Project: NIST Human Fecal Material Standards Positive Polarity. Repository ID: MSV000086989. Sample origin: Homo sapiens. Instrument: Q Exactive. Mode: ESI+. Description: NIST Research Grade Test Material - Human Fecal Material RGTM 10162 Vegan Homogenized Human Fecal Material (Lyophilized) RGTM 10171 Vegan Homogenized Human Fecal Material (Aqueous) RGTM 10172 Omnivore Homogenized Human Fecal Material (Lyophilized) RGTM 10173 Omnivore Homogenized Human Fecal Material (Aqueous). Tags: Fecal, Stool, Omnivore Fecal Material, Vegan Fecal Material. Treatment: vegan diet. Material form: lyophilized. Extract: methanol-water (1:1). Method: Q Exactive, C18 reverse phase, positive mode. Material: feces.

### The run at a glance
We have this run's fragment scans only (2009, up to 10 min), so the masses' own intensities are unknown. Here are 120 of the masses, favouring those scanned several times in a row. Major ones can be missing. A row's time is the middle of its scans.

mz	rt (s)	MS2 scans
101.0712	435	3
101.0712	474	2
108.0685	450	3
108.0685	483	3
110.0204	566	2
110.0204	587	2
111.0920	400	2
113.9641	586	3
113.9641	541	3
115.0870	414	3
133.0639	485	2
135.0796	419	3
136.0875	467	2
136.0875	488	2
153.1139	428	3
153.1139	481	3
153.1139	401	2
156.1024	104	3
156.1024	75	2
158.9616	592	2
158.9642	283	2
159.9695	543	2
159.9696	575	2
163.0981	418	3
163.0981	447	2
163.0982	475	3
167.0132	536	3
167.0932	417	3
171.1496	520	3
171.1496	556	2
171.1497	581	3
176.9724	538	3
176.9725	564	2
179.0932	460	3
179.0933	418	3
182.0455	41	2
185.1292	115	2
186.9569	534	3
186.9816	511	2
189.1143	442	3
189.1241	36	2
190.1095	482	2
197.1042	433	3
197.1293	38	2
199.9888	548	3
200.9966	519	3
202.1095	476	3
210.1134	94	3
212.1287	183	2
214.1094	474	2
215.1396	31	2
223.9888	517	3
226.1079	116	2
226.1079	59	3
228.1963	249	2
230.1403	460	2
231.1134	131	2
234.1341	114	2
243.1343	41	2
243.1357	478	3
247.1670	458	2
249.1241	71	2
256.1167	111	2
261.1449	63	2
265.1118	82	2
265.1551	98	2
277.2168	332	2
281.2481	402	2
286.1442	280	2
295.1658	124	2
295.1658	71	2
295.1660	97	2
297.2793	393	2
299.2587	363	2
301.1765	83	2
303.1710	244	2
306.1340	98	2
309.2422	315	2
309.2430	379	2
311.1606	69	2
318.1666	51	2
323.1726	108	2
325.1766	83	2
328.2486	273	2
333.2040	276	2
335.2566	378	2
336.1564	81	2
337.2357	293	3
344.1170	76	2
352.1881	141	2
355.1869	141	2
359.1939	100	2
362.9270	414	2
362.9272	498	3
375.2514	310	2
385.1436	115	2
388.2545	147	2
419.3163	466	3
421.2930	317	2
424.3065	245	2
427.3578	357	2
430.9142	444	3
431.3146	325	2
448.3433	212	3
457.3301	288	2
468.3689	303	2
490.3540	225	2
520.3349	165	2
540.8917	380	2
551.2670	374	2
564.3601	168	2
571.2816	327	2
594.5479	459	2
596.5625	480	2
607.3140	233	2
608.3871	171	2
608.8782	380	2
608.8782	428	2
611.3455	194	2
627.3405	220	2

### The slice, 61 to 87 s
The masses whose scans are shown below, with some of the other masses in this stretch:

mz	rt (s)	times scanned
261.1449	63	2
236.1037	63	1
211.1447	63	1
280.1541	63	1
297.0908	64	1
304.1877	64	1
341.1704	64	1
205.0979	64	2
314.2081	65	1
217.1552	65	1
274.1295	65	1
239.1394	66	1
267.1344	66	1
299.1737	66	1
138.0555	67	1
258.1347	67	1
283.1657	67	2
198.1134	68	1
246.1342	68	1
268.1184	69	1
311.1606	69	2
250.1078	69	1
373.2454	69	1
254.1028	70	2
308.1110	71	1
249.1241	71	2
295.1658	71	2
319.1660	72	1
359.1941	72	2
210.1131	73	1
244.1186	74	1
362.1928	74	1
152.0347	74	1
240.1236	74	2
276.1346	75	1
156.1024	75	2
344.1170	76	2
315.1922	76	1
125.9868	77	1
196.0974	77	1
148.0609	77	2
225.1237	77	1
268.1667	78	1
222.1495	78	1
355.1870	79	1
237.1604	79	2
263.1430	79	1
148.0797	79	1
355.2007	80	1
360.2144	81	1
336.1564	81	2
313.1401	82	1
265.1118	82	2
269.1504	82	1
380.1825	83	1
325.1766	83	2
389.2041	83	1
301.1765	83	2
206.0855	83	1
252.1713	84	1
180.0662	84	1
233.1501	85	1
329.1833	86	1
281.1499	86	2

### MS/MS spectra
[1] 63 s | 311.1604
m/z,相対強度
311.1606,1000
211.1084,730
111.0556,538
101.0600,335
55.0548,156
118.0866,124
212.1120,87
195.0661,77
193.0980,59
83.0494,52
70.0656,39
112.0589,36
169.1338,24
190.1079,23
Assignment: Ion formula probably C15H23N2O5+. Another ion of the same compound would help confirm this. Confidence 0.63.
Peak formulas, by exact mass:
- 55.0548 C4H7+
- 70.0656 C4H8N+
- 83.0494 C5H7O+
- 101.0600 C5H9O2+
- 111.0556 C5H7N2O+
- 118.0866 C5H12NO2+ loss of C10H11NO3
- 193.0980 C10H13N2O2+ loss of C5H10O3
- 195.0661 C10H11O4+ loss of C5H12N2O
- 211.1084 C10H15N2O3+ loss of C5H8O2
- 311.1606 C15H23N2O5+ precursor

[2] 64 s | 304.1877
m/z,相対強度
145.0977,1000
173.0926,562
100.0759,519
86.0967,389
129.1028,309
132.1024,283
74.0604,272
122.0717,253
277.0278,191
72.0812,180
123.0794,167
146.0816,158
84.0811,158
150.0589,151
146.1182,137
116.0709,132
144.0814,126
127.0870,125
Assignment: Ion C13H26N3O5+, likely [M+H]+ of C13H25N3O5; structure open. Confidence 0.95.
Peak formulas, by exact mass:
- 72.0812 C4H10N+
- 74.0604 C3H8NO+
- 84.0811 C5H10N+
- 86.0967 C5H12N+
- 100.0759 C5H10NO+
- 116.0709 C5H10NO2+ loss of C8H16N2O3
- 122.0717 C6H8N3+
- 123.0794 C6H9N3+•
- 127.0870 C6H11N2O+ loss of C7H15NO4
- 129.1028 C6H13N2O+ loss of C7H13NO4
- 132.1024 C6H14NO2+ loss of C7H12N2O3
- 144.0814 C10H10N+
- 145.0977 C6H13N2O2+ loss of C7H13NO3
- 146.0816 C6H12NO3+ loss of C7H14N2O2
- 146.1182 C7H16NO2+ loss of C6H10N2O3
- 173.0926 C7H13N2O3+ loss of C6H13NO2
Possible structures for C13H25N3O5 [M+H]+ (probability):
- 0.08 Thr-Ala-Ile, CCC(C)C(NC(=O)C(C)NC(=O)C(N)C(C)O)C(=O)O
- 0.05 Thr-Ala-Leu, CC(C)CC(NC(=O)C(C)NC(=O)C(N)C(C)O)C(=O)O
- 0.03 Ala-Thr-Ile, CCC(C)C(NC(=O)C(NC(=O)C(C)N)C(C)O)C(=O)O
- 0.84 not listed

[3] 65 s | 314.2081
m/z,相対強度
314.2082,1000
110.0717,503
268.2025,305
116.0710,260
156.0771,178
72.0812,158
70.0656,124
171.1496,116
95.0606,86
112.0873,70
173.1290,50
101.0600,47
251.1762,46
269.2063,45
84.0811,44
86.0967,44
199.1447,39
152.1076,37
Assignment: Composition C15H28N3O4+; not identified further. Confidence 0.99. Likely class: Carboxylic acids and derivatives.
Peak formulas, by exact mass:
- 70.0656 C4H8N+
- 72.0812 C4H10N+
- 84.0811 C5H10N+
- 86.0967 C5H12N+
- 95.0606 C5H7N2+
- 101.0600 C5H9O2+
- 110.0717 C5H8N3+
- 112.0873 C5H10N3+
- 116.0710 C5H10NO2+ loss of C10H18N2O2
- 152.1076 C9H14NO+ loss of C6H14N2O3
- 156.0771 C6H10N3O2+ loss of C9H18O2
- 171.1496 C9H19N2O+ loss of C6H9NO3
- 173.1290 C8H17N2O2+ loss of C7H11NO2
- 199.1447 C10H19N2O2+ loss of C5H9NO2
- 251.1762 C14H23N2O2+ loss of CH5NO2
- 268.2025 C14H26N3O2+ loss of CH2O2
- 314.2082 C15H28N3O4+ precursor

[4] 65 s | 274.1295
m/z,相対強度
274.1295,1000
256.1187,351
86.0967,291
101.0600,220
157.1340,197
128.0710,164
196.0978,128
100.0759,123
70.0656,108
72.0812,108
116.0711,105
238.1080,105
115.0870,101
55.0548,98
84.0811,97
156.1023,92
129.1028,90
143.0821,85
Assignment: Ion formula probably C12H20NO6+. Confidence 0.81.
Peak formulas, by exact mass:
- 55.0548 C4H7+
- 70.0656 C4H8N+
- 72.0812 C4H10N+
- 84.0811 C5H10N+ loss of C7H10O6
- 86.0967 C5H12N+ loss of C7H8O6
- 100.0759 C5H10NO+ loss of C7H10O5
- 101.0600 C5H9O2+ loss of C7H11NO4
- 116.0711 C5H10NO2+ loss of C7H10O4
- 128.0710 C6H10NO2+ loss of C6H10O4
- 156.1023 C8H14NO2+ loss of C4H6O4
- 196.0978 C10H14NO3+ loss of C2H6O3
- 238.1080 C12H16NO4+ loss of 2 H2O
- 256.1187 C12H18NO5+ loss of H2O
- 274.1295 C12H20NO6+ precursor

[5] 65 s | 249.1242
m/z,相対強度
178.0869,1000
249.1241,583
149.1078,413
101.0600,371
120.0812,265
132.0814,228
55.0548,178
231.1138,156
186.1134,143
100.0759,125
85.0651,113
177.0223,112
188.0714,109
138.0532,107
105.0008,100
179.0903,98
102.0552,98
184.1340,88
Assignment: Composition C13H17N2O3+; not identified further. Confidence 0.90.
Peak formulas, by exact mass:
- 55.0548 C4H7+ loss of C9H10N2O3
- 85.0651 C5H9O+ loss of C8H8N2O2
- 100.0759 C5H10NO+ loss of C8H7NO2
- 101.0600 C5H9O2+ loss of C8H8N2O
- 102.0552 C4H8NO2+ loss of C9H9NO
- 120.0812 C8H10N+ loss of C5H7NO3
- 132.0814 C9H10N+ loss of C4H7NO3
- 149.1078 C9H13N2+ loss of C4H4O3
- 178.0869 C10H12NO2+ loss of C3H5NO
- 188.0714 C11H10NO2+ loss of C2H7NO
- 231.1138 C13H15N2O2+ loss of H2O
- 249.1241 C13H17N2O3+ precursor

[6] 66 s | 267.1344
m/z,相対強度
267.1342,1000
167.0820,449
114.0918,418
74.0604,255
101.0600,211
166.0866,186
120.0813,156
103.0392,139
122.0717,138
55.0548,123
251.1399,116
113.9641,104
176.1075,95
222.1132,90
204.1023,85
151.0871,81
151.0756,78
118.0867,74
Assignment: Composition C13H19N2O4+; not identified further. Confidence 0.96.
Peak formulas, by exact mass:
- 55.0548 C4H7+
- 74.0604 C3H8NO+ loss of C10H11NO3
- 101.0600 C5H9O2+ loss of C8H10N2O2
- 103.0392 C4H7O3+ loss of C9H12N2O
- 114.0918 C6H12NO+ loss of C7H7NO3
- 118.0867 C5H12NO2+ loss of C8H7NO2
- 120.0813 C8H10N+ loss of C5H9NO4
- 151.0756 C9H11O2+ loss of C4H8N2O2
- 151.0871 C8H11N2O+ loss of C5H8O3
- 166.0866 C9H12NO2+ loss of C4H7NO2
- 167.0820 C8H11N2O2+ loss of C5H8O2
- 176.1075 C11H14NO+ loss of C2H5NO3
- 204.1023 C12H14NO2+ loss of CH5NO2
- 222.1132 C12H16NO3+ loss of CH3NO
- 267.1342 C13H19N2O4+ precursor

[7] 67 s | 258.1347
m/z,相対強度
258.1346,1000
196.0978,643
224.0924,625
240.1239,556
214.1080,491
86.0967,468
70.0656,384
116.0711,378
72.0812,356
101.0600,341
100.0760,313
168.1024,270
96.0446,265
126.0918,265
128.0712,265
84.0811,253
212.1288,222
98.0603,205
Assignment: Ion C12H20NO5+, likely [M+H]+ of C12H19NO5; structure open. Confidence 0.93.
Peak formulas, by exact mass:
- 70.0656 C4H8N+ loss of C8H12O5
- 72.0812 C4H10N+ loss of C8H10O5
- 84.0811 C5H10N+ loss of C7H10O5
- 86.0967 C5H12N+ loss of C7H8O5
- 96.0446 C5H6NO+ loss of C7H14O4
- 98.0603 C5H8NO+ loss of C7H12O4
- 100.0760 C5H10NO+ loss of C7H10O4
- 101.0600 C5H9O2+ loss of C7H11NO3
- 116.0711 C5H10NO2+ loss of C7H10O3
- 126.0918 C7H12NO+ loss of C5H8O4
- 128.0712 C6H10NO2+ loss of C6H10O3
- 168.1024 C9H14NO2+ loss of C3H6O3
- 196.0978 C10H14NO3+ loss of C2H6O2
- 212.1288 C11H18NO3+ loss of CH2O2
- 214.1080 C10H16NO4+ loss of C2H4O
- 224.0924 C11H14NO4+
- 240.1239 C12H18NO4+ loss of H2O
- 258.1346 C12H20NO5+ precursor

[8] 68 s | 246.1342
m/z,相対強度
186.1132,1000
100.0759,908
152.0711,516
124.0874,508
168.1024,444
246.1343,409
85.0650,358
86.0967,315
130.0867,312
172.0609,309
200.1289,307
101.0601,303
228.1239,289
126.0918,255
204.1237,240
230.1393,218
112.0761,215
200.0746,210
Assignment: Ion C11H20NO5+, likely [M+H]+ of C11H19NO5; structure open. Confidence 0.96. Likely class: Carboxylic acids and derivatives.
Peak formulas, by exact mass:
- 85.0650 C5H9O+ loss of C6H11NO4
- 86.0967 C5H12N+ loss of C6H8O5
- 100.0759 C5H10NO+ loss of C6H10O4
- 101.0601 C5H9O2+ loss of C6H11NO3
- 112.0761 C6H10NO+ loss of C5H10O4
- 126.0918 C7H12NO+ loss of C4H8O4
- 130.0867 C6H12NO2+ loss of C5H8O3
- 152.0711 C8H10NO2+
- 168.1024 C9H14NO2+ loss of C2H6O3
- 172.0609 C7H10NO4+ loss of C4H10O
- 186.1132 C9H16NO3+ loss of C2H4O2
- 200.1289 C10H18NO3+ loss of CH2O2
- 204.1237 C9H18NO4+ loss of C2H2O
- 228.1239 C11H18NO4+ loss of H2O
- 246.1343 C11H20NO5+ precursor

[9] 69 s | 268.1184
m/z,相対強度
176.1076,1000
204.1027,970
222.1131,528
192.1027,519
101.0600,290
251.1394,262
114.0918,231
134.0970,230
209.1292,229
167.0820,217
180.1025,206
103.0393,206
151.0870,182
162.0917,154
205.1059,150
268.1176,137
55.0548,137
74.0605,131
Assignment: Composition C13H18NO5+; not identified further. Confidence 0.99.
Peak formulas, by exact mass:
- 55.0548 C4H7+
- 74.0605 C3H8NO+ loss of C10H10O4
- 101.0600 C5H9O2+ loss of C8H9NO3
- 103.0393 C4H7O3+ loss of C9H11NO2
- 114.0918 C6H12NO+ loss of C7H6O4
- 134.0970 C9H12N+ loss of C4H6O5
- 162.0917 C10H12NO+ loss of C3H6O4
- 176.1076 C11H14NO+ loss of C2H4O4
- 180.1025 C10H14NO2+ loss of C3H4O3
- 192.1027 C11H14NO2+ loss of C2H4O3
- 204.1027 C12H14NO2+ loss of CH2O2 + H2O
- 222.1131 C12H16NO3+ loss of CH2O2
- 268.1176 C13H18NO5+ precursor

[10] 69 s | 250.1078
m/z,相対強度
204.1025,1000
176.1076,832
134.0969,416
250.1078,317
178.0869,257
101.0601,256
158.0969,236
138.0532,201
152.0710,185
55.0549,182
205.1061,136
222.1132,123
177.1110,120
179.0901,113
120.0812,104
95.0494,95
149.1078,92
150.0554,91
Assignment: Composition C13H16NO4+; not identified further. Confidence 0.98.
Peak formulas, by exact mass:
- 55.0549 C4H7+ loss of C9H9NO4
- 95.0494 C6H7O+ loss of C7H9NO3
- 101.0601 C5H9O2+ loss of C8H7NO2
- 120.0812 C8H10N+ loss of C5H6O4
- 134.0969 C9H12N+ loss of C4H4O4
- 150.0554 C8H8NO2+ loss of C5H8O2
- 152.0710 C8H10NO2+ loss of C5H6O2
- 158.0969 C11H12N+ loss of C2H4O4
- 176.1076 C11H14NO+ loss of C2H2O3
- 178.0869 C10H12NO2+ loss of C3H4O2
- 204.1025 C12H14NO2+ loss of CH2O2
- 222.1132 C12H16NO3+ loss of CO
- 250.1078 C13H16NO4+ precursor

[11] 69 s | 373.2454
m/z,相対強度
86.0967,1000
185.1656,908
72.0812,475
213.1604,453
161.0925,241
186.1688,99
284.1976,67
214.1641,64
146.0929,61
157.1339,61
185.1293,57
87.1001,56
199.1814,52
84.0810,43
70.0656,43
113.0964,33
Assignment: Ion C17H33N4O5+, likely [M+H]+ of C17H32N4O5; structure open. Confidence 0.99. Likely class: Polypeptides.
Peak formulas, by exact mass:
- 70.0656 C4H8N+
- 72.0812 C4H10N+
- 84.0810 C5H10N+
- 86.0967 C5H12N+
- 146.0929 C5H12N3O2+
- 157.1339 C8H17N2O+
- 161.0925 C6H13N2O3+
- 185.1293 C9H17N2O2+ loss of C8H16N2O3
- 185.1656 C10H21N2O+ loss of C7H12N2O4
- 199.1814 C11H23N2O+ loss of C6H10N2O4
- 213.1604 C11H21N2O2+ loss of C6H12N2O3
- 284.1976 C14H26N3O3+ loss of C3H7NO2
Possible structures for C17H32N4O5 [M+H]+ (probability):
- 0.15 CCC(C)C(NC(=O)C(N)C(C)C)C(=O)NC(C)C(=O)NC(C)C(=O)O (in silico)
- 0.85 not listed

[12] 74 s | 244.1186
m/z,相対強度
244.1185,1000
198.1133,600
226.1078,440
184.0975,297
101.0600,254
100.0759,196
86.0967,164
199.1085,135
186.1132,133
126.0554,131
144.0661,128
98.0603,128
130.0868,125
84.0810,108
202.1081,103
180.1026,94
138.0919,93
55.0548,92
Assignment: Composition C11H18NO5+; not identified further. Confidence 0.99.
Peak formulas, by exact mass:
- 55.0548 C4H7+ loss of C7H11NO5
- 84.0810 C5H10N+ loss of C6H8O5
- 86.0967 C5H12N+ loss of C6H6O5
- 98.0603 C5H8NO+ loss of C6H10O4
- 100.0759 C5H10NO+ loss of C6H8O4
- 101.0600 C5H9O2+ loss of C6H9NO3
- 126.0554 C6H8NO2+ loss of C5H10O3
- 130.0868 C6H12NO2+ loss of C5H6O3
- 138.0919 C8H12NO+ loss of C3H6O4
- 144.0661 C6H10NO3+ loss of C5H8O2
- 180.1026 C10H14NO2+ loss of CH2O2 + H2O
- 184.0975 C9H14NO3+ loss of C2H4O2
- 186.1132 C9H16NO3+ loss of C2H2O2
- 198.1133 C10H16NO3+ loss of CH2O2
- 202.1081 C9H16NO4+ loss of C2H2O
- 226.1078 C11H16NO4+ loss of H2O
- 244.1185 C11H18NO5+ precursor

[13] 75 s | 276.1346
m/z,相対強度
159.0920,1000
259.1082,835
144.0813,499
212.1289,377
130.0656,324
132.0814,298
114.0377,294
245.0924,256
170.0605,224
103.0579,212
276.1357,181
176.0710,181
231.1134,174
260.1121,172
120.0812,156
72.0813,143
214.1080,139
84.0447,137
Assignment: Composition C14H18N3O3+; not identified further. Confidence 1.00. Likely class: Carboxylic acids and derivatives.
Peak formulas, by exact mass:
- 72.0813 C4H10N+
- 84.0447 C4H6NO+ loss of C10H12N2O2
- 120.0812 C8H10N+ loss of C6H8N2O3
- 130.0656 C9H8N+ loss of C5H10N2O3
- 132.0814 C9H10N+ loss of C5H8N2O3
- 144.0813 C10H10N+ loss of C4H8N2O3
- 159.0920 C10H11N2+ loss of C4H7NO3
- 170.0605 C11H8NO+ loss of C3H10N2O2
- 176.0710 C10H10NO2+ loss of C4H8N2O
- 231.1134 C13H15N2O2+ loss of CH3NO
- 245.0924 C13H13N2O3+ loss of CH5N
- 259.1082 C14H15N2O3+ loss of NH3
- 276.1357 C14H18N3O3+ precursor

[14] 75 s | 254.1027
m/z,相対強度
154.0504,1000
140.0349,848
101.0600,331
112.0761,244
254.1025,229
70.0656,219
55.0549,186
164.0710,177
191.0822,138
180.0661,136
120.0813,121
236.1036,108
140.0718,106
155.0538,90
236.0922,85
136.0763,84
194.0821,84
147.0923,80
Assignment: Ion C12H16NO5+, likely [M+H]+ of C12H15NO5; structure open. Confidence 0.84.
Peak formulas, by exact mass:
- 55.0549 C4H7+ loss of C8H9NO5
- 70.0656 C4H8N+ loss of C8H8O5
- 101.0600 C5H9O2+ loss of C7H7NO3
- 112.0761 C6H10NO+ loss of C6H6O4
- 120.0813 C8H10N+ loss of C4H6O5
- 136.0763 C8H10NO+ loss of C4H6O4
- 140.0349 C6H6NO3+ loss of C6H10O2
- 140.0718 C7H10NO2+ loss of C5H6O3
- 154.0504 C7H8NO3+ loss of C5H8O2
- 164.0710 C9H10NO2+ loss of C3H6O3
- 180.0661 C9H10NO3+ loss of C3H6O2
- 194.0821 C10H12NO3+ loss of C2H4O2
- 236.0922 C12H14NO4+ loss of H2O
- 254.1025 C12H16NO5+ precursor

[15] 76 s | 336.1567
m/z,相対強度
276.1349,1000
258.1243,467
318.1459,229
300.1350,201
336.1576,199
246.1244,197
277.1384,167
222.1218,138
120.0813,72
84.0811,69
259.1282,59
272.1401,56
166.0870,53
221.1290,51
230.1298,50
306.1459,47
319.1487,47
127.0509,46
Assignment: Ion C16H22N3O5+, likely [M+H]+ of C16H21N3O5; structure open. Confidence 0.92.
Peak formulas, by exact mass:
- 84.0811 C5H10N+
- 120.0813 C8H10N+
- 127.0509 C5H7N2O2+
- 166.0870 C9H12NO2+ loss of C7H10N2O3
- 221.1290 C12H17N2O2+ loss of C4H5NO3
- 230.1298 C13H16N3O+ loss of C3H6O4
- 246.1244 C13H16N3O2+ loss of C3H6O3
- 258.1243 C14H16N3O2+ loss of C2H6O3
- 272.1401 C15H18N3O2+ loss of CH2O2 + H2O
- 276.1349 C14H18N3O3+ loss of C2H4O2
- 300.1350 C16H18N3O3+ loss of 2 H2O
- 306.1459 C15H20N3O4+ loss of CH2O
- 318.1459 C16H20N3O4+ loss of H2O
- 336.1576 C16H22N3O5+ precursor

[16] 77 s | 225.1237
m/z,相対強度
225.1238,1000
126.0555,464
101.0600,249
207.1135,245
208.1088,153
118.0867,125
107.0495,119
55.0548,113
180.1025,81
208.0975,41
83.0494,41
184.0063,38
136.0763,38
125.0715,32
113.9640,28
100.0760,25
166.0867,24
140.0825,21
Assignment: Composition C11H17N2O3+; not identified further. Confidence 0.99.
Peak formulas, by exact mass:
- 55.0548 C4H7+ loss of C7H10N2O3
- 83.0494 C5H7O+ loss of C6H10N2O2
- 100.0760 C5H10NO+ loss of C6H7NO2
- 101.0600 C5H9O2+ loss of C6H8N2O
- 107.0495 C7H7O+ loss of C4H10N2O2
- 118.0867 C5H12NO2+ loss of C6H5NO
- 125.0715 C6H9N2O+ loss of C5H8O2
- 126.0555 C6H8NO2+ loss of C5H9NO
- 136.0763 C8H10NO+ loss of C3H7NO2
- 166.0867 C9H12NO2+ loss of C2H5NO
- 180.1025 C10H14NO2+ loss of CH3NO
- 207.1135 C11H15N2O2+ loss of H2O
- 208.0975 C11H14NO3+ loss of NH3
- 225.1238 C11H17N2O3+ precursor

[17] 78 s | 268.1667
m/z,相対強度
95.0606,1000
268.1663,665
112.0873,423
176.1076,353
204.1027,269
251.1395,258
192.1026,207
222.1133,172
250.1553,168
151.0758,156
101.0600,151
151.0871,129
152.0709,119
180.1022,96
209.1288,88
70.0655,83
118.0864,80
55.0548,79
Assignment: Ion C13H22N3O3+, likely [M+H]+ of C13H21N3O3; structure open. Confidence 0.87. Likely class: Fatty Acyls.
Peak formulas, by exact mass:
- 55.0548 C4H7+
- 70.0655 C4H8N+ loss of C9H14N2O3
- 95.0606 C5H7N2+ loss of C8H15NO3
- 101.0600 C5H9O2+ loss of C8H13N3O
- 112.0873 C5H10N3+ loss of C8H12O3
- 118.0864 C5H12NO2+ loss of C8H10N2O
- 151.0758 C9H11O2+ loss of C4H11N3O
- 151.0871 C8H11N2O+ loss of C5H11NO2
- 152.0709 C8H10NO2+ loss of C5H12N2O
- 176.1076 C11H14NO+ loss of C2H8N2O2
- 180.1022 C10H14NO2+ loss of C3H8N2O
- 192.1026 C11H14NO2+ loss of C2H8N2O
- 204.1027 C12H14NO2+
- 209.1288 C11H17N2O2+ loss of C2H5NO
- 222.1133 C12H16NO3+ loss of CH6N2
- 250.1553 C13H20N3O2+ loss of H2O
- 251.1395 C13H19N2O3+ loss of NH3
- 268.1663 C13H22N3O3+ precursor
Possible structures for C13H21N3O3 [M+H]+ (probability):
- 0.16 O=C(O)CCCCCCC(=O)NCCc1cnc[nH]1 (in silico)
- 0.84 not listed

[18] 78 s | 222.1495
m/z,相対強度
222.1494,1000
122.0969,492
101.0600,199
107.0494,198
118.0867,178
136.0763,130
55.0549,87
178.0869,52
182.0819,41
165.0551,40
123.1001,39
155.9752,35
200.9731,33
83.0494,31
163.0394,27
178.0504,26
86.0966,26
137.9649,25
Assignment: Composition C13H20NO2+; not identified further. Confidence 0.97.
Peak formulas, by exact mass:
- 55.0549 C4H7+ loss of C9H13NO2
- 83.0494 C5H7O+ loss of C8H13NO
- 86.0966 C5H12N+ loss of C8H8O2
- 101.0600 C5H9O2+ loss of C8H11N
- 107.0494 C7H7O+ loss of C6H13NO
- 118.0867 C5H12NO2+ loss of C8H8
- 122.0969 C8H12N+ loss of C5H8O2
- 136.0763 C8H10NO+ loss of C5H10O
- 178.0869 C10H12NO2+ loss of C3H8
- 222.1494 C13H20NO2+ precursor

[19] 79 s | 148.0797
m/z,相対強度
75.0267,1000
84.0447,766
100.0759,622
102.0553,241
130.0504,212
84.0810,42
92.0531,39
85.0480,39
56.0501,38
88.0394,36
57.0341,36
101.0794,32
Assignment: Ion C6H14NOS+, likely [M+H]+ of C6H13NOS; structure open. Confidence 0.96. Likely class: Carboximidic acids and derivatives.
Peak formulas, by exact mass:
- 75.0267 C3H7S+ loss of C3H7NO
- 84.0447 C4H6NO+
- 84.0810 C5H10N+ loss of CH4OS
- 100.0759 C5H10NO+ loss of CH4S
Possible structures for C6H13NOS [M+H]+ (probability):
- 0.22 N-(2-methylsulfanylethyl)propanamide, CCC(=O)NCCSC (in silico)
- 0.78 not listed

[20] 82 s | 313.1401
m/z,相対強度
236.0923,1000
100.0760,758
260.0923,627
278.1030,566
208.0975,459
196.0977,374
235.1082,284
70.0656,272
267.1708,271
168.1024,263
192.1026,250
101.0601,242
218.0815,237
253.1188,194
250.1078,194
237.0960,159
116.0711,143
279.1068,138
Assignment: Ion formula probably C14H21N2O6+. Confidence 0.78.
Peak formulas, by exact mass:
- 70.0656 C4H8N+
- 100.0760 C5H10NO+
- 101.0601 C5H9O2+
- 116.0711 C5H10NO2+ loss of C9H11NO4
- 168.1024 C9H14NO2+ loss of C5H7NO4
- 192.1026 C11H14NO2+ loss of C3H7NO4
- 196.0977 C10H14NO3+ loss of C4H7NO3
- 208.0975 C11H14NO3+ loss of C3H7NO3
- 218.0815 C12H12NO3+
- 235.1082 C12H15N2O3+ loss of C2H6O3
- 236.0923 C12H14NO4+ loss of C2H7NO2
- 250.1078 C13H16NO4+ loss of CH5NO2
- 253.1188 C12H17N2O4+ loss of C2H4O2
- 260.0923 C14H14NO4+ loss of 2 H2O + NH3
- 278.1030 C14H16NO5+ loss of H2O + NH3

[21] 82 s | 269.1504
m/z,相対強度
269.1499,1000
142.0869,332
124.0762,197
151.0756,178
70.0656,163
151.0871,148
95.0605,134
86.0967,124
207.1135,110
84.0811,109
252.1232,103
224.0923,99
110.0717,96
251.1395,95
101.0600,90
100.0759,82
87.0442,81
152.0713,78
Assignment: Composition C13H21N2O4+; not identified further. Confidence 0.91.
Peak formulas, by exact mass:
- 70.0656 C4H8N+ loss of C9H13NO4
- 84.0811 C5H10N+ loss of C8H11NO4
- 86.0967 C5H12N+ loss of C8H9NO4
- 87.0442 C4H7O2+ loss of C9H14N2O2
- 95.0605 C5H7N2+ loss of C8H14O4
- 100.0759 C5H10NO+ loss of C8H11NO3
- 101.0600 C5H9O2+ loss of C8H12N2O2
- 124.0762 C7H10NO+ loss of C6H11NO3
- 142.0869 C7H12NO2+ loss of C6H9NO2
- 151.0756 C9H11O2+ loss of C4H10N2O2
- 151.0871 C8H11N2O+ loss of C5H10O3
- 152.0713 C8H10NO2+ loss of C5H11NO2
- 207.1135 C11H15N2O2+ loss of C2H6O2
- 224.0923 C11H14NO4+ loss of C2H7N
- 251.1395 C13H19N2O3+ loss of H2O
- 252.1232 C13H18NO4+ loss of NH3
- 269.1499 C13H21N2O4+ precursor
Possible structures for C13H20N2O4 [M+H]+ (probability):
- 0.11 Cc1ncc(CO)c(CNC(C(=O)O)C(C)C)c1O
- 0.89 not listed

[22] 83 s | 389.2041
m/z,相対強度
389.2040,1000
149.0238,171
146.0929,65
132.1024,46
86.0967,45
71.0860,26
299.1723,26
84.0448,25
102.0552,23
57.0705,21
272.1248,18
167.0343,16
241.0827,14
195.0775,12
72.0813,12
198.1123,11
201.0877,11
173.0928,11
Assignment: Ion C16H29N4O7+, likely [M+H]+ of C16H28N4O7; structure open. Confidence 0.93.
Peak formulas, by exact mass:
- 57.0705 C4H9+
- 71.0860 C5H11+
- 72.0813 C4H10N+
- 84.0448 C4H6NO+
- 86.0967 C5H12N+
- 102.0552 C4H8NO2+
- 132.1024 C6H14NO2+
- 146.0929 C5H12N3O2+
- 149.0238 C8H5O3+
- 167.0343 C8H7O4+
- 173.0928 C7H13N2O3+
- 195.0775 C9H11N2O3+ loss of C7H18N2O4
- 198.1123 C10H16NO3+ loss of C6H13N3O4
- 201.0877 C8H13N2O4+ loss of C8H16N2O3
- 241.0827 C10H13N2O5+ loss of C6H16N2O2
- 272.1248 C11H18N3O5+ loss of C5H11NO2
- 299.1723 C13H23N4O4+ loss of C3H6O3
- 389.2040 C16H29N4O7+ precursor

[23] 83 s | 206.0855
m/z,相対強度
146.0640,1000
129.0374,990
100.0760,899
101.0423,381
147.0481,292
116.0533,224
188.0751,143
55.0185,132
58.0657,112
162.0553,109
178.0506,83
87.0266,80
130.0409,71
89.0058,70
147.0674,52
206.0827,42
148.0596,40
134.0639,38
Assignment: Ion C8H16NO3S+, likely [M+H]+ of C8H15NO3S; structure open. Confidence 0.91. Likely class: Carboxylic acids and derivatives.
Peak formulas, by exact mass:
- 55.0185 C3H3O+ loss of C5H13NO2S
- 58.0657 C3H8N+ loss of C5H8O3S
- 87.0266 C4H7S+ loss of C4H9NO3
- 89.0058 C3H5OS+ loss of C5H11NO2
- 100.0760 C5H10NO+ loss of C3H6O2S
- 101.0423 C5H9S+ loss of C3H7NO3
- 116.0533 C5H10NS+ loss of C3H6O3
- 129.0374 C6H9OS+ loss of C2H7NO2
- 146.0640 C6H12NOS+ loss of C2H4O2
- 147.0481 C6H11O2S+ loss of C2H5NO
- 188.0751 C8H14NO2S+ loss of H2O
Possible structures for C8H15NO3S [M+H]+ (probability):
- 0.12 3-[(2R)-2-acetamidopropyl]sulfanylpropanoic acid, CC(=O)NC(C)CSCCC(=O)O
- 0.08 3-(3-acetamidopropylsulfanyl)propanoic acid, CC(=O)NCCCSCCC(=O)O
- 0.80 not listed

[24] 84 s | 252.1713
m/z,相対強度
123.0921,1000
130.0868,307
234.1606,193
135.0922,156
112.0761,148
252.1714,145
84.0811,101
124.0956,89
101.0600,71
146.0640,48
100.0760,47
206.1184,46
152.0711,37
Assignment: Composition C13H22N3O2+; not identified further. Confidence 0.90.
Peak formulas, by exact mass:
- 84.0811 C5H10N+ loss of C8H12N2O2
- 100.0760 C5H10NO+ loss of C8H12N2O
- 101.0600 C5H9O2+ loss of C8H13N3
- 112.0761 C6H10NO+ loss of C7H12N2O
- 123.0921 C7H11N2+ loss of C6H11NO2
- 130.0868 C6H12NO2+ loss of C7H10N2
- 135.0922 C8H11N2+ loss of C5H11NO2
- 206.1184 C12H16NO2+ loss of CH6N2
- 234.1606 C13H20N3O+ loss of H2O
- 252.1714 C13H22N3O2+ precursor

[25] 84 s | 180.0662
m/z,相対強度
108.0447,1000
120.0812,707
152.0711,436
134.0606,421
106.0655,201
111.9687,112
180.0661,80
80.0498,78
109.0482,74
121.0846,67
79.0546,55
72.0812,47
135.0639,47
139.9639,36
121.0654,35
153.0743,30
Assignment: Composition C9H10NO3+; not identified further. Confidence 0.99.
Peak formulas, by exact mass:
- 79.0546 C6H7+ loss of C3H3NO3
- 80.0498 C5H6N+ loss of C4H4O3
- 106.0655 C7H8N+ loss of C2H2O3
- 108.0447 C6H6NO+ loss of C3H4O2
- 134.0606 C8H8NO+ loss of CH2O2
- 152.0711 C8H10NO2+ loss of CO
- 180.0661 C9H10NO3+ precursor
Possible structures (probability):
- 0.12 2-[2-formyl-5-(hydroxymethyl)pyrrol-1-yl]propanoic acid, CC(C(=O)O)n1c(C=O)ccc1CO as [M+H-H2O]+ (in silico)
- 0.08 CC1C(=O)OCc2ccc(C=O)n21 as [M+H]+
- 0.80 not listed

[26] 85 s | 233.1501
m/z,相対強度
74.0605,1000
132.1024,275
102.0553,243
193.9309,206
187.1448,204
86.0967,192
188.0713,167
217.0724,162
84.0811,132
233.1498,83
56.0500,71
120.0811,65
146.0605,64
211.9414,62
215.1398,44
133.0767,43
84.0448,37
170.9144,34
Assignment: Ion C10H21N2O4+, likely [M+H]+ of C10H20N2O4; structure open. Confidence 0.97. Likely class: Carboxylic acids and derivatives.
Peak formulas, by exact mass:
- 56.0500 C3H6N+ loss of C7H15NO4
- 74.0605 C3H8NO+ loss of C7H13NO3
- 84.0811 C5H10N+ loss of C5H11NO4
- 86.0967 C5H12N+ loss of C5H9NO4
- 102.0553 C4H8NO2+ loss of C6H13NO2
- 120.0811 C8H10N+
- 132.1024 C6H14NO2+ loss of C4H7NO2
- 133.0767 C8H9N2+
- 187.1448 C9H19N2O2+ loss of CH2O2
- 215.1398 C10H19N2O3+ loss of H2O
- 233.1498 C10H21N2O4+ precursor

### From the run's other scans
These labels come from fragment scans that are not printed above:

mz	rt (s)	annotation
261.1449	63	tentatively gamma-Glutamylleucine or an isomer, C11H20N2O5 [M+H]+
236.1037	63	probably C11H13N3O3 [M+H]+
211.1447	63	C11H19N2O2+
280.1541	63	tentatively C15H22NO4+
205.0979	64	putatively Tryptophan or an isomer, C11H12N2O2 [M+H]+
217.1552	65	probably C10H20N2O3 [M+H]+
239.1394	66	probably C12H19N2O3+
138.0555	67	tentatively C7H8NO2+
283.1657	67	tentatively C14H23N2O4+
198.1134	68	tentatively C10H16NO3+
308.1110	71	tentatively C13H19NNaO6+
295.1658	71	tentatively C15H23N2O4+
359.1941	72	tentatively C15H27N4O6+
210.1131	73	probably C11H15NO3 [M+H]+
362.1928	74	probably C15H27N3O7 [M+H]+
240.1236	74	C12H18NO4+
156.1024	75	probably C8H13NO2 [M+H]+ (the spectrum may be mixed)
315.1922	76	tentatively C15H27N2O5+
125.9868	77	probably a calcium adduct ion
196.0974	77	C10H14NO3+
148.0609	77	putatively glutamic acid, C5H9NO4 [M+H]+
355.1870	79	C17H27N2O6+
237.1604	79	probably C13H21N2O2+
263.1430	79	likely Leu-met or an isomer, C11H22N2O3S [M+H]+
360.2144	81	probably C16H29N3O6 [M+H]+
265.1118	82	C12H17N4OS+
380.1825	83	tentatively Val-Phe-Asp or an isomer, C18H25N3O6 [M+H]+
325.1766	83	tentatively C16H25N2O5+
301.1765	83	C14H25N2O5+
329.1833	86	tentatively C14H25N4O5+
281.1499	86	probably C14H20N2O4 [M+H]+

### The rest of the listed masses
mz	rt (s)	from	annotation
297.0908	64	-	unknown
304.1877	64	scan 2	probably C13H25N3O5 [M+H]+
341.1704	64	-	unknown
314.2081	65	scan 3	C15H28N3O4+
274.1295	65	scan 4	tentatively C12H20NO6+
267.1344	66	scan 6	C13H19N2O4+
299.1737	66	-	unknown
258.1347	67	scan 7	probably C12H19NO5 [M+H]+
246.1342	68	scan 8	probably C11H19NO5 [M+H]+
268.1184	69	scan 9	C13H18NO5+
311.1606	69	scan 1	tentatively C15H23N2O5+
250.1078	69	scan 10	C13H16NO4+
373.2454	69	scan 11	probably C17H32N4O5 [M+H]+
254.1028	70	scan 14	probably C12H15NO5 [M+H]+
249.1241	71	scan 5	C13H17N2O3+
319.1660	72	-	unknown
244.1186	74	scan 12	C11H18NO5+
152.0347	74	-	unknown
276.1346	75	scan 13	C14H18N3O3+
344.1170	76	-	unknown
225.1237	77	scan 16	C11H17N2O3+
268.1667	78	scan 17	probably C13H21N3O3 [M+H]+
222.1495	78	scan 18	C13H20NO2+
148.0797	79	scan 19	probably C6H13NOS [M+H]+
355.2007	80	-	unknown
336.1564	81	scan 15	probably C16H21N3O5 [M+H]+
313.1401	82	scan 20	tentatively C14H21N2O6+
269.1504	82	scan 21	C13H21N2O4+
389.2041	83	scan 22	probably C16H28N4O7 [M+H]+
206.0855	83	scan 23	probably C8H15NO3S [M+H]+
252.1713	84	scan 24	C13H22N3O2+
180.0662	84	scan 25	C9H10NO3+
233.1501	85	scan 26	probably C10H20N2O4 [M+H]+